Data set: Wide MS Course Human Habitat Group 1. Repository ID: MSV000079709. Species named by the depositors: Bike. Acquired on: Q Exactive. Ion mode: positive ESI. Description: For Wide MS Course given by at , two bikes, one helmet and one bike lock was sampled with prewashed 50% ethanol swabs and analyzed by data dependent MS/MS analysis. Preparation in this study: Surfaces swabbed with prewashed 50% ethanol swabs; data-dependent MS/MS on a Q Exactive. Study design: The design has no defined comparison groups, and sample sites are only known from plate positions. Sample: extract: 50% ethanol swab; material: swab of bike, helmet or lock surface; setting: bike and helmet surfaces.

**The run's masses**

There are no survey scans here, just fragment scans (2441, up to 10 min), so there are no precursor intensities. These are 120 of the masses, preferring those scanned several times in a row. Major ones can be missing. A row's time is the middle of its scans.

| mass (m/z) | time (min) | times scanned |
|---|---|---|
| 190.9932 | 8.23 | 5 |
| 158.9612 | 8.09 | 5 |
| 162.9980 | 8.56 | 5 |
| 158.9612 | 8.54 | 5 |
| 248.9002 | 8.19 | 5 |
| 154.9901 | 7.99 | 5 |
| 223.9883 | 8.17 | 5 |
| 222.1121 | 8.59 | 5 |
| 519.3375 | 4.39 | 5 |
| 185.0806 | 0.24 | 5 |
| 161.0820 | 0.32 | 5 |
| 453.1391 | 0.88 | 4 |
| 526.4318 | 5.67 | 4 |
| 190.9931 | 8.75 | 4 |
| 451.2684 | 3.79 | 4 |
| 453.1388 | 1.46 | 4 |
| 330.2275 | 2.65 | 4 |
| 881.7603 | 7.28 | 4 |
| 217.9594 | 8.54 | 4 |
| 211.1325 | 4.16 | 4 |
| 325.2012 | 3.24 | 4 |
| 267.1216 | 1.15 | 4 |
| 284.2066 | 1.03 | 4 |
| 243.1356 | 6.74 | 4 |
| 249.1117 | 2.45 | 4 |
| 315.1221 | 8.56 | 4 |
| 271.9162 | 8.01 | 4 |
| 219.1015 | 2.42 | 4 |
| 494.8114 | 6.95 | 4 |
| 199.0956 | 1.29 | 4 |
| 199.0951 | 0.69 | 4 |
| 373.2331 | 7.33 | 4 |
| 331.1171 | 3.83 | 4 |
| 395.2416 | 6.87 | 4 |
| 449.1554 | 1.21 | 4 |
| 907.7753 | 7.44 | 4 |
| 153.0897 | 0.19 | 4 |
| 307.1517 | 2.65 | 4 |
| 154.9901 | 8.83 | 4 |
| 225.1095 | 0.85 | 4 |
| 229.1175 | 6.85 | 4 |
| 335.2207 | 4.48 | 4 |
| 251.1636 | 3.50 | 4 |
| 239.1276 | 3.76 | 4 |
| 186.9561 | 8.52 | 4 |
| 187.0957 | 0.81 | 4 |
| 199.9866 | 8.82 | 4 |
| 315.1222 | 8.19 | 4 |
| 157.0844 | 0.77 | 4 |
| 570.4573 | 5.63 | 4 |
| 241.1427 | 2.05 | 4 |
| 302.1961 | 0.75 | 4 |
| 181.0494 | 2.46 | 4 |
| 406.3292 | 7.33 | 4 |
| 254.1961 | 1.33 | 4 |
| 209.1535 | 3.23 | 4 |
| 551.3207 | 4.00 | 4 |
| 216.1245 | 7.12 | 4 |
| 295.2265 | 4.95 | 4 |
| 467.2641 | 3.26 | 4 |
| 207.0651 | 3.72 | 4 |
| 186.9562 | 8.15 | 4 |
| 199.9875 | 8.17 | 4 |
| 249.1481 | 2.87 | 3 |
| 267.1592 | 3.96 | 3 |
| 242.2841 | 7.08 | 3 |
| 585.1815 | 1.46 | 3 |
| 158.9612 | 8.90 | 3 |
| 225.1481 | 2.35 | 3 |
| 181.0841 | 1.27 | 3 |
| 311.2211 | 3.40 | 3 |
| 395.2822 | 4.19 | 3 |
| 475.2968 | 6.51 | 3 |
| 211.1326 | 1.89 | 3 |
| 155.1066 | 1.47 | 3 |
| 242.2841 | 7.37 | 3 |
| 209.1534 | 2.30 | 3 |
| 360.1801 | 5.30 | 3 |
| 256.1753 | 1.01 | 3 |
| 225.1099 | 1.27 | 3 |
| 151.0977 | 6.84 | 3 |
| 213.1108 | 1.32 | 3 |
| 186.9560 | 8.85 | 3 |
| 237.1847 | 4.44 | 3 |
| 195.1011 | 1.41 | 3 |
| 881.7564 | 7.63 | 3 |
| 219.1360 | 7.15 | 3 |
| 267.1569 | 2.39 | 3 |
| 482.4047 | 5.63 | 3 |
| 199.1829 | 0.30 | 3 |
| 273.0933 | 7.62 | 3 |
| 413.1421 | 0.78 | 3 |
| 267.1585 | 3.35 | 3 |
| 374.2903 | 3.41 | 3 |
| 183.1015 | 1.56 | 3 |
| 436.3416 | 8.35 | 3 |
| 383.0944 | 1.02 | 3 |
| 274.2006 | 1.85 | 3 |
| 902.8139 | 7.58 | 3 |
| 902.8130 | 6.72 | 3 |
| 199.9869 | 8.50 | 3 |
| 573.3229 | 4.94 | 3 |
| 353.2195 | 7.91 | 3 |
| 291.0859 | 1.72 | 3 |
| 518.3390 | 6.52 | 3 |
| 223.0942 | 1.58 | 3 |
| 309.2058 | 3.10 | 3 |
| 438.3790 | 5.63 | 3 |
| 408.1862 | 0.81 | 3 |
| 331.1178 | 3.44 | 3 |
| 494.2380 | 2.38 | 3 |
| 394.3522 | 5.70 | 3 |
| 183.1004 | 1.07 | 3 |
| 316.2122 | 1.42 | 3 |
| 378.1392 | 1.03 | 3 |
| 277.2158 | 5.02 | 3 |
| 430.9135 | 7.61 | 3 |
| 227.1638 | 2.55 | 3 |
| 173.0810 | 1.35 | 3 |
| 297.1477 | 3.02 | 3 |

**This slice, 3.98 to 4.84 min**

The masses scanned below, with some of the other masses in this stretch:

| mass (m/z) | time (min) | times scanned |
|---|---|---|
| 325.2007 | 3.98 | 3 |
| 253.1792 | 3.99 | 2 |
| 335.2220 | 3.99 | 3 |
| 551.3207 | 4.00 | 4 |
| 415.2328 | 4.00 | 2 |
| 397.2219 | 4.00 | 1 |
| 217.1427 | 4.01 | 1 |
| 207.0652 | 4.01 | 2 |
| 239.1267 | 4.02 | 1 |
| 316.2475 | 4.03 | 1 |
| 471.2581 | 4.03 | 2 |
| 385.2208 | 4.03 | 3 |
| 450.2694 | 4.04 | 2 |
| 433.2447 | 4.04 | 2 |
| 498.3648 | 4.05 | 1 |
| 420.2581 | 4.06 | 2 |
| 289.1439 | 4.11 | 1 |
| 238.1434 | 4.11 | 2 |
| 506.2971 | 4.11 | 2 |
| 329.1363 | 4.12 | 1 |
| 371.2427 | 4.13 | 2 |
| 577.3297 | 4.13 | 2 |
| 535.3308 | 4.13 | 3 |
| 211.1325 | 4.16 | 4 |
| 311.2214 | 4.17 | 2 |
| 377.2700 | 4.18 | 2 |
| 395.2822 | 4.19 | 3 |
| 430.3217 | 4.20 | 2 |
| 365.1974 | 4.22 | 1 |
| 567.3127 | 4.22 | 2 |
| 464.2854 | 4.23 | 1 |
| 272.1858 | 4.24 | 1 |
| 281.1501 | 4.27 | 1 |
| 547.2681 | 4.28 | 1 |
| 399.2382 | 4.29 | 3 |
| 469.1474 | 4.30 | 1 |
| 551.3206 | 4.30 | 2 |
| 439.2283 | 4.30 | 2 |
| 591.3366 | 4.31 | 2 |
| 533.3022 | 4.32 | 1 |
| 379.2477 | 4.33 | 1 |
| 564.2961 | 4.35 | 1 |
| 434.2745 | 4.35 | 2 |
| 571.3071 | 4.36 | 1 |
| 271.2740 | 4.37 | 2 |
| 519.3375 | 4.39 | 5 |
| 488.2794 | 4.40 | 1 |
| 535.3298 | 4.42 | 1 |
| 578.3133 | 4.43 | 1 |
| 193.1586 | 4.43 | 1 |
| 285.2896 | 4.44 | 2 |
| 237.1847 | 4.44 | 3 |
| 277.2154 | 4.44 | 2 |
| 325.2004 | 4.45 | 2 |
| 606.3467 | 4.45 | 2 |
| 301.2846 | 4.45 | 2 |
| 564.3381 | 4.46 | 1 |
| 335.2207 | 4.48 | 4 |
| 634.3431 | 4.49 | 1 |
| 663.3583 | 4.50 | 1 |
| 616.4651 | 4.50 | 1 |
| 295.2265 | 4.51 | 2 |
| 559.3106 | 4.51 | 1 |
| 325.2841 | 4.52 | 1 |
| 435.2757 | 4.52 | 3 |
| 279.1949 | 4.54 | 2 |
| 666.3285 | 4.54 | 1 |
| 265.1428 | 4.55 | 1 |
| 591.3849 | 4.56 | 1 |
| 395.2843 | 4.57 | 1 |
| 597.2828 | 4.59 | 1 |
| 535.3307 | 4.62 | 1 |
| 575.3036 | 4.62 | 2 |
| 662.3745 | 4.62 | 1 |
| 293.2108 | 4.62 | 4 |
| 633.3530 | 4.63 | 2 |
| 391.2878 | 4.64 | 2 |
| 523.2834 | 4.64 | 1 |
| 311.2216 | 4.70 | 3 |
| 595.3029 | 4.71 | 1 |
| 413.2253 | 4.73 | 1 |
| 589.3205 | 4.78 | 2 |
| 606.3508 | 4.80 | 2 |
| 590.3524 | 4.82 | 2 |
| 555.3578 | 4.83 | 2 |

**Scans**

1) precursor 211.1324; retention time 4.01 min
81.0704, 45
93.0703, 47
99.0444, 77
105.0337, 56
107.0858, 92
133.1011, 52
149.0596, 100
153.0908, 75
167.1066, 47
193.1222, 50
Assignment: Composition C12H19O3+; not identified further.
Peak formulas, by exact mass:
  81.0704 C6H9+
  93.0703 C7H9+
  99.0444 C5H7O2+
  105.0337 C7H5O+
  107.0858 C8H11+
  149.0596 C9H9O2+
  153.0908 C9H13O2+ (loss of C3H6O)
  167.1066 C10H15O2+ (loss of C2H4O)
  193.1222 C12H17O2+ (loss of H2O)

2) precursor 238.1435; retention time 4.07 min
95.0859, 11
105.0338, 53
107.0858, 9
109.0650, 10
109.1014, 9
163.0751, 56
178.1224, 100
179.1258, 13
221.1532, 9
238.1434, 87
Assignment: Composition C13H20NO3+; not identified further.
Peak formulas, by exact mass:
  95.0859 C7H11+
  105.0338 C7H5O+
  107.0858 C8H11+
  109.0650 C7H9O+
  109.1014 C8H13+
  163.0751 C10H11O2+ (loss of C3H9NO)
  178.1224 C11H16NO+ (loss of C2H4O2)
  238.1434 precursor

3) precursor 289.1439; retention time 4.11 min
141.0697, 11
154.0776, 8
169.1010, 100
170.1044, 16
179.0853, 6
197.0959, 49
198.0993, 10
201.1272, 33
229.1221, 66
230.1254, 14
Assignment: C17H21O4+; most likely C17H20O4 as [M+H]+. No structure assigned.
Peak formulas, by exact mass:
  141.0697 C11H9+
  169.1010 C13H13+
  179.0853 C14H11+
  197.0959 C14H13O+ (loss of C3H8O3)
  201.1272 C14H17O+ (loss of C3H4O3)
  229.1221 C15H17O2+ (loss of C2H4O2)

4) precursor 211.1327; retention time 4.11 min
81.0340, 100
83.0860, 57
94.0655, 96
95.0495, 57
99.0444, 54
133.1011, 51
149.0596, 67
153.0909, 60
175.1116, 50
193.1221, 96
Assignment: C12H19O3+; most likely C12H18O3 as [M+H]+. No structure assigned.
Peak formulas, by exact mass:
  81.0340 C5H5O+
  83.0860 C6H11+
  95.0495 C6H7O+
  99.0444 C5H7O2+
  149.0596 C9H9O2+
  153.0909 C9H13O2+ (loss of C3H6O)
  175.1116 C12H15O+ (loss of 2 H2O)
  193.1221 C12H17O2+ (loss of H2O)

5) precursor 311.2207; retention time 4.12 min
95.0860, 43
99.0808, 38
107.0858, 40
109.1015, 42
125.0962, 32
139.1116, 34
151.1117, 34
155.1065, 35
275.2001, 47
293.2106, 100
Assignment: Composition C18H31O4+; not identified further.
Peak formulas, by exact mass:
  95.0860 C7H11+
  99.0808 C6H11O+
  107.0858 C8H11+
  109.1015 C8H13+
  139.1116 C9H15O+
  151.1117 C10H15O+
  155.1065 C9H15O2+
  275.2001 C18H27O2+ (loss of 2 H2O)
  293.2106 C18H29O3+ (loss of H2O)

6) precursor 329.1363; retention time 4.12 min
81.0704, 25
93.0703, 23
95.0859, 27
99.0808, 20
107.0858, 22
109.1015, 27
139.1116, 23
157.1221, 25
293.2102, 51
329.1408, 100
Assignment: By mass alone: 109.1015 C8H13+, 107.0858 C8H11+, 99.0808 C6H11O+, 95.0859 C7H11+, 93.0703 C7H9+, 81.0704 C6H9+.

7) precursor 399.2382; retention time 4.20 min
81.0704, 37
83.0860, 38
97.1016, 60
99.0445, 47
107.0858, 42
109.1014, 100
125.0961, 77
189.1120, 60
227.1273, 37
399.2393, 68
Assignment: Composition C21H35O7+; not identified further.
Peak formulas, by exact mass:
  81.0704 C6H9+
  83.0860 C6H11+
  97.1016 C7H13+
  99.0445 C5H7O2+
  107.0858 C8H11+
  109.1014 C8H13+
  189.1120 C9H17O4+
  227.1273 C12H19O4+
  399.2393 precursor

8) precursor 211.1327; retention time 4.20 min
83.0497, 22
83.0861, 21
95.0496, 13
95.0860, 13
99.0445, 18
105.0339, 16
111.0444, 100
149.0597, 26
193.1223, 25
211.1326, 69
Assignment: Composition C12H19O3+; not identified further.
Peak formulas, by exact mass:
  83.0497 C5H7O+
  83.0861 C6H11+
  95.0496 C6H7O+
  95.0860 C7H11+
  99.0445 C5H7O2+
  105.0339 C7H5O+
  111.0444 C6H7O2+
  149.0597 C9H9O2+
  193.1223 C12H17O2+ (loss of H2O)
  211.1326 precursor

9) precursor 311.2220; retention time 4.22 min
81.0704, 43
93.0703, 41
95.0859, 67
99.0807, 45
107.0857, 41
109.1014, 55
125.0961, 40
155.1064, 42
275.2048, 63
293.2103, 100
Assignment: Composition C18H31O4+; not identified further. Class: Fatty Acyls.
Peak formulas, by exact mass:
  81.0704 C6H9+
  93.0703 C7H9+
  95.0859 C7H11+
  99.0807 C6H11O+
  107.0857 C8H11+
  109.1014 C8H13+
  155.1064 C9H15O2+
  293.2103 C18H29O3+ (loss of H2O)

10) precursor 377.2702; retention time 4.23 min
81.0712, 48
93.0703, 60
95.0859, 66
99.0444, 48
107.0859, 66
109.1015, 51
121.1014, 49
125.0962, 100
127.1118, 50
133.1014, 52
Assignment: Formula only (level 4): ion C23H37O4+; adduct uncertain.
Peak formulas, by exact mass:
  93.0703 C7H9+
  95.0859 C7H11+
  99.0444 C5H7O2+
  107.0859 C8H11+
  109.1015 C8H13+
  127.1118 C8H15O+

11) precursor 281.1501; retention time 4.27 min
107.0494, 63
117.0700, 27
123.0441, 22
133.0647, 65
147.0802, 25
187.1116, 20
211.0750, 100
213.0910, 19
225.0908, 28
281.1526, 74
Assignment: By mass alone: 123.0441 C7H7O2+, 117.0700 C9H9+, 107.0494 C7H7O+.

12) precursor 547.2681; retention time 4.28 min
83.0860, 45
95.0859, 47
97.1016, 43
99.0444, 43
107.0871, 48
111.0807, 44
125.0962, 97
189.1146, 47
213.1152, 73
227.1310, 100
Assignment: By mass alone: 111.0807 C7H11O+, 99.0444 C5H7O2+, 97.1016 C7H13+, 95.0859 C7H11+, 83.0860 C6H11+.

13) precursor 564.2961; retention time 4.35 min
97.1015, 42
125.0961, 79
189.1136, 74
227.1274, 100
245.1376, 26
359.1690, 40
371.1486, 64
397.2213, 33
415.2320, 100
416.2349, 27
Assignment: Tentative formulas, best first: C28H47NNaO7S+ 0.12. By mass alone: 97.1015 C7H13+.

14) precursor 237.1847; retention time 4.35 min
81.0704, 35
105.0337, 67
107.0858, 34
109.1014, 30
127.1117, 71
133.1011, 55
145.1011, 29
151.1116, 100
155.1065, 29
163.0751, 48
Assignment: Composition C15H25O2+; not identified further.
Peak formulas, by exact mass:
  81.0704 C6H9+
  105.0337 C7H5O+
  107.0858 C8H11+
  109.1014 C8H13+
  127.1117 C8H15O+
  151.1116 C10H15O+ (loss of C5H10O)
  155.1065 C9H15O2+ (loss of C6H10)

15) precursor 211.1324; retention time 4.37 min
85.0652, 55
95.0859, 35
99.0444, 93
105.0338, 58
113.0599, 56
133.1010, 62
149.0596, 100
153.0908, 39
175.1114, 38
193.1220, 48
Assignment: Composition C12H19O3+; not identified further.
Peak formulas, by exact mass:
  85.0652 C5H9O+
  95.0859 C7H11+
  99.0444 C5H7O2+
  105.0338 C7H5O+
  113.0599 C6H9O2+ (loss of C6H10O)
  149.0596 C9H9O2+
  153.0908 C9H13O2+ (loss of C3H6O)
  175.1114 C12H15O+ (loss of 2 H2O)
  193.1220 C12H17O2+ (loss of H2O)

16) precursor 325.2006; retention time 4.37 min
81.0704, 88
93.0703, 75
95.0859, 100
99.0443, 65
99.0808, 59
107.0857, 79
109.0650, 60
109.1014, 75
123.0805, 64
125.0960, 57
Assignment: C18H29O5+; most likely C18H28O5 as [M+H]+. No structure assigned.
Peak formulas, by exact mass:
  81.0704 C6H9+
  93.0703 C7H9+
  95.0859 C7H11+
  99.0443 C5H7O2+
  99.0808 C6H11O+
  107.0857 C8H11+
  109.0650 C7H9O+
  109.1014 C8H13+
Ranked candidates for C18H28O5 [M+H]+:
  0.09 Hymeglusin, CC(=CC(=O)O)C=C(C)CC(C)CCCCC1OC(=O)C1CO
  0.05 CC12CC3OCCCC3OC1CC1OC3CCCOC3CC1O2
  0.86 none of these

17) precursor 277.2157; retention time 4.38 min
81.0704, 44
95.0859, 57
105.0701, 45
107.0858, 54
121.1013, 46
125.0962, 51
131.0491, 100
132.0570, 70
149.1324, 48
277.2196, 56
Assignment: Composition C18H29O2+; not identified further.
Peak formulas, by exact mass:
  81.0704 C6H9+
  95.0859 C7H11+
  105.0701 C8H9+
  107.0858 C8H11+
  131.0491 C9H7O+
  132.0570 C9H8O+•
  149.1324 C11H17+
  277.2196 precursor

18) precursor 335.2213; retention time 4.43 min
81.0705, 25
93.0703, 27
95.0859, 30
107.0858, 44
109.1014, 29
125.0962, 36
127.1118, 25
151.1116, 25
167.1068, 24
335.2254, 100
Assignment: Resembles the [M+H-H2O]+ spectrum of FA 18:3;O2 (m/z 293.2111); the precursor differs by +C2H2O. 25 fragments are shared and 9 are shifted. Ion formula C20H31O4+. The scaffold is a hypothesis.
Peak formulas, by exact mass:
  81.0705 C6H9+
  93.0703 C7H9+
  95.0859 C7H11+
  107.0858 C8H11+
  109.1014 C8H13+
  151.1116 C10H15O+
  167.1068 C10H15O2+
  335.2254 precursor

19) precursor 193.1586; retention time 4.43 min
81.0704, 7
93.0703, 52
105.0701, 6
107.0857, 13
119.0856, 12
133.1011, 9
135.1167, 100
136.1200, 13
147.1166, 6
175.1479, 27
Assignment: C13H21O+; most likely C13H20O as [M+H]+. No structure assigned.
Peak formulas, by exact mass:
  81.0704 C6H9+
  93.0703 C7H9+
  105.0701 C8H9+ (loss of C5H12O)
  107.0857 C8H11+ (loss of C5H10O)
  119.0856 C9H11+ (loss of C4H10O)
  135.1167 C10H15+ (loss of C3H6O)
  147.1166 C11H15+ (loss of C2H6O)
  175.1479 C13H19+ (loss of H2O)
Ranked candidates for C13H20O [M+H]+:
  0.10 Ionone, CC(=O)C=CC1C(C)=CCCC1(C)C
  0.05 1-(3-methyl-6-prop-1-en-2-ylcyclohex-2-en-1-yl)propan-2-one, C=C(C)C1CCC(C)=CC1CC(C)=O
  0.04 pseudoionone, CC(=O)C=CC=C(C)CCC=C(C)C
  0.81 none of these

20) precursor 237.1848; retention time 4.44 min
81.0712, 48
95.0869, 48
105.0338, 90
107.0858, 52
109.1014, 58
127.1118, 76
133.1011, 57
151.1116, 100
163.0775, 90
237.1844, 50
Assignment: Composition C15H25O2+; not identified further.
Peak formulas, by exact mass:
  105.0338 C7H5O+
  107.0858 C8H11+
  109.1014 C8H13+
  127.1118 C8H15O+
  151.1116 C10H15O+ (loss of C5H10O)
  237.1844 precursor

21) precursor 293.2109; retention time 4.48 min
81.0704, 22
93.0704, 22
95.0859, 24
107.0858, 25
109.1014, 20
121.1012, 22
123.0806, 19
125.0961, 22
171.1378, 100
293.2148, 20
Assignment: Composition C18H29O3+; not identified further.
Peak formulas, by exact mass:
  81.0704 C6H9+
  93.0704 C7H9+
  95.0859 C7H11+
  107.0858 C8H11+
  109.1014 C8H13+
  171.1378 C10H19O2+
  293.2148 precursor

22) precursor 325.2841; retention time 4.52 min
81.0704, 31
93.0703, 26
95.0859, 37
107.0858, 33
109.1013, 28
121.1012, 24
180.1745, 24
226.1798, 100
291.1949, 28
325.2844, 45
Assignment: Tentative composition C19H37N2O2+.
Peak formulas, by exact mass:
  81.0704 C6H9+
  93.0703 C7H9+
  95.0859 C7H11+
  107.0858 C8H11+
  109.1013 C8H13+
  180.1745 C12H22N+
  226.1798 C13H24NO2+ (loss of C6H13N)
  325.2844 precursor

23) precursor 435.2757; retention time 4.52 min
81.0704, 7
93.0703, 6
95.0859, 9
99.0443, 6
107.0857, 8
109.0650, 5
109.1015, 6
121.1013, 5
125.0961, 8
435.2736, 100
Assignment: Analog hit: 5-[5-(acetyloxymethyl)-1,2,4a-trimethyl-7-oxo-3,4,8,8a-tetrahydro-2H-naphthalen-1-yl]-3-methylpentanoic acid | CC(=O)OCC1=CC(=O)CC2C1(C)CCC(C)C2(C)CCC(C)CC(=O)O | [M+H]+ | delta +56.0262 | +C3H4O. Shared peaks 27, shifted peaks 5. Formula C25H38O6, [M+H]+. The formula is firmer than the structure.
Peak formulas, by exact mass:
  81.0704 C6H9+
  93.0703 C7H9+
  95.0859 C7H11+
  99.0443 C5H7O2+
  107.0857 C8H11+
  109.0650 C7H9O+
  109.1015 C8H13+
  435.2736 precursor

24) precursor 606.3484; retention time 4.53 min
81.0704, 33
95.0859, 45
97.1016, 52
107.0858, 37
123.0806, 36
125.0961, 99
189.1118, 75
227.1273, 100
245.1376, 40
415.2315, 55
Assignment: Tentative composition C29H52NO12+. This scan alone may not settle the call.
Peak formulas, by exact mass:
  81.0704 C6H9+
  95.0859 C7H11+
  97.1016 C7H13+
  107.0858 C8H11+
  189.1118 C9H17O4+
  227.1273 C12H19O4+
  245.1376 C12H21O5+
  415.2315 C21H35O8+

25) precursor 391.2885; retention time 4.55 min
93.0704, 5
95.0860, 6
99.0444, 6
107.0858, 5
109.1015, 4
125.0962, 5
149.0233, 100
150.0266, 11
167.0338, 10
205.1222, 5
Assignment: By mass alone: 107.0858 C8H11+, 99.0444 C5H7O2+, 95.0860 C7H11+.

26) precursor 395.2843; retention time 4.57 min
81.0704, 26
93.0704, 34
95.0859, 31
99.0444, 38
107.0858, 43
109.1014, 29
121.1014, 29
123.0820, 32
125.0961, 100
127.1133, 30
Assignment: By mass alone: 109.1014 C8H13+, 107.0858 C8H11+, 99.0444 C5H7O2+, 95.0859 C7H11+, 93.0704 C7H9+, 81.0704 C6H9+.

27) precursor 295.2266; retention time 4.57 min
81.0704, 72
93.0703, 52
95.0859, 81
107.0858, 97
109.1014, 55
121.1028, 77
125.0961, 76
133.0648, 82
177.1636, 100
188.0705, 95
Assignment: C18H31O3+; most likely C18H30O3 as [M+H]+. No structure assigned.
Peak formulas, by exact mass:
  81.0704 C6H9+
  93.0703 C7H9+
  95.0859 C7H11+
  107.0858 C8H11+
  109.1014 C8H13+
  133.0648 C9H9O+
  177.1636 C13H21+

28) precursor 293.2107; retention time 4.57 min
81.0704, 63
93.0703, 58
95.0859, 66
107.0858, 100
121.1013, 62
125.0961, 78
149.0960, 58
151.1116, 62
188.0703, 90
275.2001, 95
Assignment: Precursor loses H2O to 275.2001. By mass alone: 107.0858 C8H11+, 95.0859 C7H11+, 93.0703 C7H9+, 81.0704 C6H9+.

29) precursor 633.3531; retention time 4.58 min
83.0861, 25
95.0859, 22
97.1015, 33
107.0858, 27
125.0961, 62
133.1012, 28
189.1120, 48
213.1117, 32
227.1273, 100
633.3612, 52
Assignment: By mass alone: 107.0858 C8H11+, 97.1015 C7H13+, 95.0859 C7H11+, 83.0861 C6H11+.

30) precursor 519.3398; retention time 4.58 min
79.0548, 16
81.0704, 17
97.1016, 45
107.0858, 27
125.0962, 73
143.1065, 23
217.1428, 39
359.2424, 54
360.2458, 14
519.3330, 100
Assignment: By mass alone: 107.0858 C8H11+, 97.1016 C7H13+, 81.0704 C6H9+, 79.0548 C6H7+.

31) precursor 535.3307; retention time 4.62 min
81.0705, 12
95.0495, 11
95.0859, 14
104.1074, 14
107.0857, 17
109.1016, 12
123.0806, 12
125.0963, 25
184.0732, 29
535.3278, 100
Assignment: Tentative formulas, best first: C28H47N4O4S+ 0.25. By mass alone: 109.1016 C8H13+, 107.0857 C8H11+, 104.1074 C5H14NO+, 95.0859 C7H11+, 95.0495 C6H7O+, 81.0705 C6H9+. Often a marker: 104.1074 (choline); isomers are possible.

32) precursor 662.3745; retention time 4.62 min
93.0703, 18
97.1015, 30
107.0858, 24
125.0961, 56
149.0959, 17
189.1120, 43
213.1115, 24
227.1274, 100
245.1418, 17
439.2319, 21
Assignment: Tentative composition C32H56NO13+. This scan alone may not settle the call.
Peak formulas, by exact mass:
  93.0703 C7H9+
  97.1015 C7H13+
  107.0858 C8H11+
  189.1120 C9H17O4+
  213.1115 C11H17O4+
  227.1274 C12H19O4+
  245.1418 C15H19NO2+•
  439.2319 C23H35O8+

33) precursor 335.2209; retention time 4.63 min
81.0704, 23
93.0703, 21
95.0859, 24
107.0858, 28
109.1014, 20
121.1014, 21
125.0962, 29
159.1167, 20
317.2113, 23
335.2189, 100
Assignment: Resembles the [M+H-2H2O]+ spectrum of FA 18:2;O3 (m/z 293.2111); the precursor differs by +C2H2O. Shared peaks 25, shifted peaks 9. That gives C20H31O4+. The scaffold is a hypothesis.
Peak formulas, by exact mass:
  81.0704 C6H9+
  93.0703 C7H9+
  95.0859 C7H11+
  107.0858 C8H11+
  109.1014 C8H13+
  159.1167 C12H15+
  317.2113 C20H29O3+ (loss of H2O)
  335.2189 precursor

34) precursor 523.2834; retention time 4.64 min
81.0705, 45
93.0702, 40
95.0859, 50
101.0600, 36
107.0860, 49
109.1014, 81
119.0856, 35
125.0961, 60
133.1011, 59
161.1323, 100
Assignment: Tentative formulas, best first: C35H39O4+ 0.69; C27H43N2O6S+ 0.14. If C35H39O4+: assigned product ions: 161.1323 C12H17+, 119.0856 C9H11+, 109.1014 C8H13+, 107.0860 C8H11+, 101.0600 C5H9O2+, 95.0859 C7H11+, 93.0702 C7H9+, 81.0705 C6H9+.

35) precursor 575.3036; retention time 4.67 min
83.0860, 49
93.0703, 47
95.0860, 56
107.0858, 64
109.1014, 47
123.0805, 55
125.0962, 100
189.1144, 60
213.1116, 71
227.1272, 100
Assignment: Tentative composition C28H47O12+.
Peak formulas, by exact mass:
  83.0860 C6H11+
  93.0703 C7H9+
  95.0860 C7H11+
  107.0858 C8H11+
  109.1014 C8H13+
  213.1116 C11H17O4+
  227.1272 C12H19O4+

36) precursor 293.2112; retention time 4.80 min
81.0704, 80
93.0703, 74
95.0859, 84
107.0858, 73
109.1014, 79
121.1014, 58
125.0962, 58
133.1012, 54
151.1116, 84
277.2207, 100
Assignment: By mass alone: 109.1014 C8H13+, 107.0858 C8H11+, 95.0859 C7H11+, 93.0703 C7H9+, 81.0704 C6H9+.

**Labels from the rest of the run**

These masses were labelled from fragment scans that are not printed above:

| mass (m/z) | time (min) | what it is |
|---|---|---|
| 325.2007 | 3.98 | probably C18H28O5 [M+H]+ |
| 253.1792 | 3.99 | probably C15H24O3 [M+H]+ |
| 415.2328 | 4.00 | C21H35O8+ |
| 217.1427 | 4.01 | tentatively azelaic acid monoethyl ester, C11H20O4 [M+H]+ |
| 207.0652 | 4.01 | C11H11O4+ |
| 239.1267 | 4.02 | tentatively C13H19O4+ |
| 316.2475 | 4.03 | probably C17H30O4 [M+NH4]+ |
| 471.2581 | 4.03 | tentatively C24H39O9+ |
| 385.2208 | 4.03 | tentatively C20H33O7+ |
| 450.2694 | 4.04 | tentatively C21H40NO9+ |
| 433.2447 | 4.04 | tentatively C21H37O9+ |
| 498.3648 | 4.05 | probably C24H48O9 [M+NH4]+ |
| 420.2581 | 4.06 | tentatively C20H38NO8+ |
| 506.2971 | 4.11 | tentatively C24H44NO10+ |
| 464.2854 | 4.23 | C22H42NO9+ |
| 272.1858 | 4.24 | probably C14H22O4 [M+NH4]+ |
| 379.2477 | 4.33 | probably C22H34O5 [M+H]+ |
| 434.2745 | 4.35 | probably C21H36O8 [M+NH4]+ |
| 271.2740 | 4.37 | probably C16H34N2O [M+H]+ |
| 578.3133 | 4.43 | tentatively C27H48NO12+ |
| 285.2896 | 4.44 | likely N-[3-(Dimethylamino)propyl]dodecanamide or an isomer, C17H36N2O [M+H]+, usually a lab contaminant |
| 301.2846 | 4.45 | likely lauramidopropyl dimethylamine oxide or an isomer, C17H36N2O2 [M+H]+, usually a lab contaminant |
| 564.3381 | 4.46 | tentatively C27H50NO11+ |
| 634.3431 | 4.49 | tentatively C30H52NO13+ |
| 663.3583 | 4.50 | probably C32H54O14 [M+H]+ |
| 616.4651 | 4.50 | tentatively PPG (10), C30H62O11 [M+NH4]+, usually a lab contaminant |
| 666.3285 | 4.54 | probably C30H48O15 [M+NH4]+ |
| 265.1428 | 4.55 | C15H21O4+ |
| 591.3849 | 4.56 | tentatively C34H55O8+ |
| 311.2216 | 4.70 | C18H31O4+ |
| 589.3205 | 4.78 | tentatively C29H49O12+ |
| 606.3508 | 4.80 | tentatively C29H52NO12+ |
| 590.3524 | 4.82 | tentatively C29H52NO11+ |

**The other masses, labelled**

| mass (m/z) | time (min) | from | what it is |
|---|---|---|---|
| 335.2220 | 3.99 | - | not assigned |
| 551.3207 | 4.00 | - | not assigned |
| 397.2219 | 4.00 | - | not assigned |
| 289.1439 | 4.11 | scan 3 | probably C17H20O4 [M+H]+ |
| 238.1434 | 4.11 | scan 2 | C13H20NO3+ |
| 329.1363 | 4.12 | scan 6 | not assigned |
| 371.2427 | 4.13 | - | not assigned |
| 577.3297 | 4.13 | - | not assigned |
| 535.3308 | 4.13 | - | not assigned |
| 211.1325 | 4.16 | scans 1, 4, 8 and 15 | probably C12H18O3 [M+H]+ |
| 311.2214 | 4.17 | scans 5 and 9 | C18H31O4+ |
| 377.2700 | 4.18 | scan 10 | C23H37O4+ |
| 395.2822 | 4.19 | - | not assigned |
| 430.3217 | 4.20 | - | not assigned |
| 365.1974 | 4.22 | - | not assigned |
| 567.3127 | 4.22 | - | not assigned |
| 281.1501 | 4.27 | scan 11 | not assigned |
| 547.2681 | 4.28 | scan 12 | not assigned |
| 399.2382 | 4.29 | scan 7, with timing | probably [M+H-H2O]+ of the molecule that gives 434.2745 (C21H36O8) |
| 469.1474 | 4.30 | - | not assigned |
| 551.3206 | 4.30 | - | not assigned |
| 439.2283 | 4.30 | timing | probably [M+Na]+ of the molecule that gives 434.2745 (C21H36O8) |
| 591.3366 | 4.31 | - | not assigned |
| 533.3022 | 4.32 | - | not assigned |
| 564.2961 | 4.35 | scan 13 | not assigned |
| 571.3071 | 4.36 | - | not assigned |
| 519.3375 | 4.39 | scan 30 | not assigned |
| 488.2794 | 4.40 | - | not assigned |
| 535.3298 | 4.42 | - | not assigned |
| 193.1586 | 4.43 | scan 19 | probably C13H20O [M+H]+ |
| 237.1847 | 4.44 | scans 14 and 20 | C15H25O2+ |
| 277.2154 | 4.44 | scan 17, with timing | probably [M+H-H2O]+ of the molecule that gives 295.2265 (C18H30O3) |
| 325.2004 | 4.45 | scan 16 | probably C18H28O5 [M+H]+ |
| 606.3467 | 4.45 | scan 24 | tentatively C29H52NO12+ |
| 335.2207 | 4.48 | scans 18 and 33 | C20H31O4+ |
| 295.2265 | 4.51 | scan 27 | probably C18H30O3 [M+H]+ |
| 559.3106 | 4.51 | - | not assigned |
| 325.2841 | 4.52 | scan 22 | tentatively C19H37N2O2+ |
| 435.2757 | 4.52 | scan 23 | probably C25H38O6 [M+H]+ |
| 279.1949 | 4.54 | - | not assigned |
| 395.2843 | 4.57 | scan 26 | not assigned |
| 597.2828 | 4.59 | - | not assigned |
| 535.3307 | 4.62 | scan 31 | not assigned |
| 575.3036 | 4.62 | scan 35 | tentatively C28H47O12+ |
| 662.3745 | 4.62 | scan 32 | tentatively C32H56NO13+ |
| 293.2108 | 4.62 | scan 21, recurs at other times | C18H29O3+ (perhaps background, or a peak's tail) |
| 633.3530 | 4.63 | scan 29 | not assigned |
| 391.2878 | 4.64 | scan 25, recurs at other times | not assigned (perhaps background, or a peak's tail) |
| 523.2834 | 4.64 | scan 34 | not assigned |
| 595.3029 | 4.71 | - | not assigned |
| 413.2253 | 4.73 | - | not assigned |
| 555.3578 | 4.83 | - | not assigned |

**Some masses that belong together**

- At 4.35 min, 3 masses probably come from one molecule, C21H36O8: 434.2745 [M+NH4]+, 439.2283 [M+Na]+ and 399.2382 [M+H-H2O]+.
- At 4.51 min, 2 masses probably come from one molecule, C18H30O3: 295.2265 [M+H]+ and 277.2154 [M+H-H2O]+.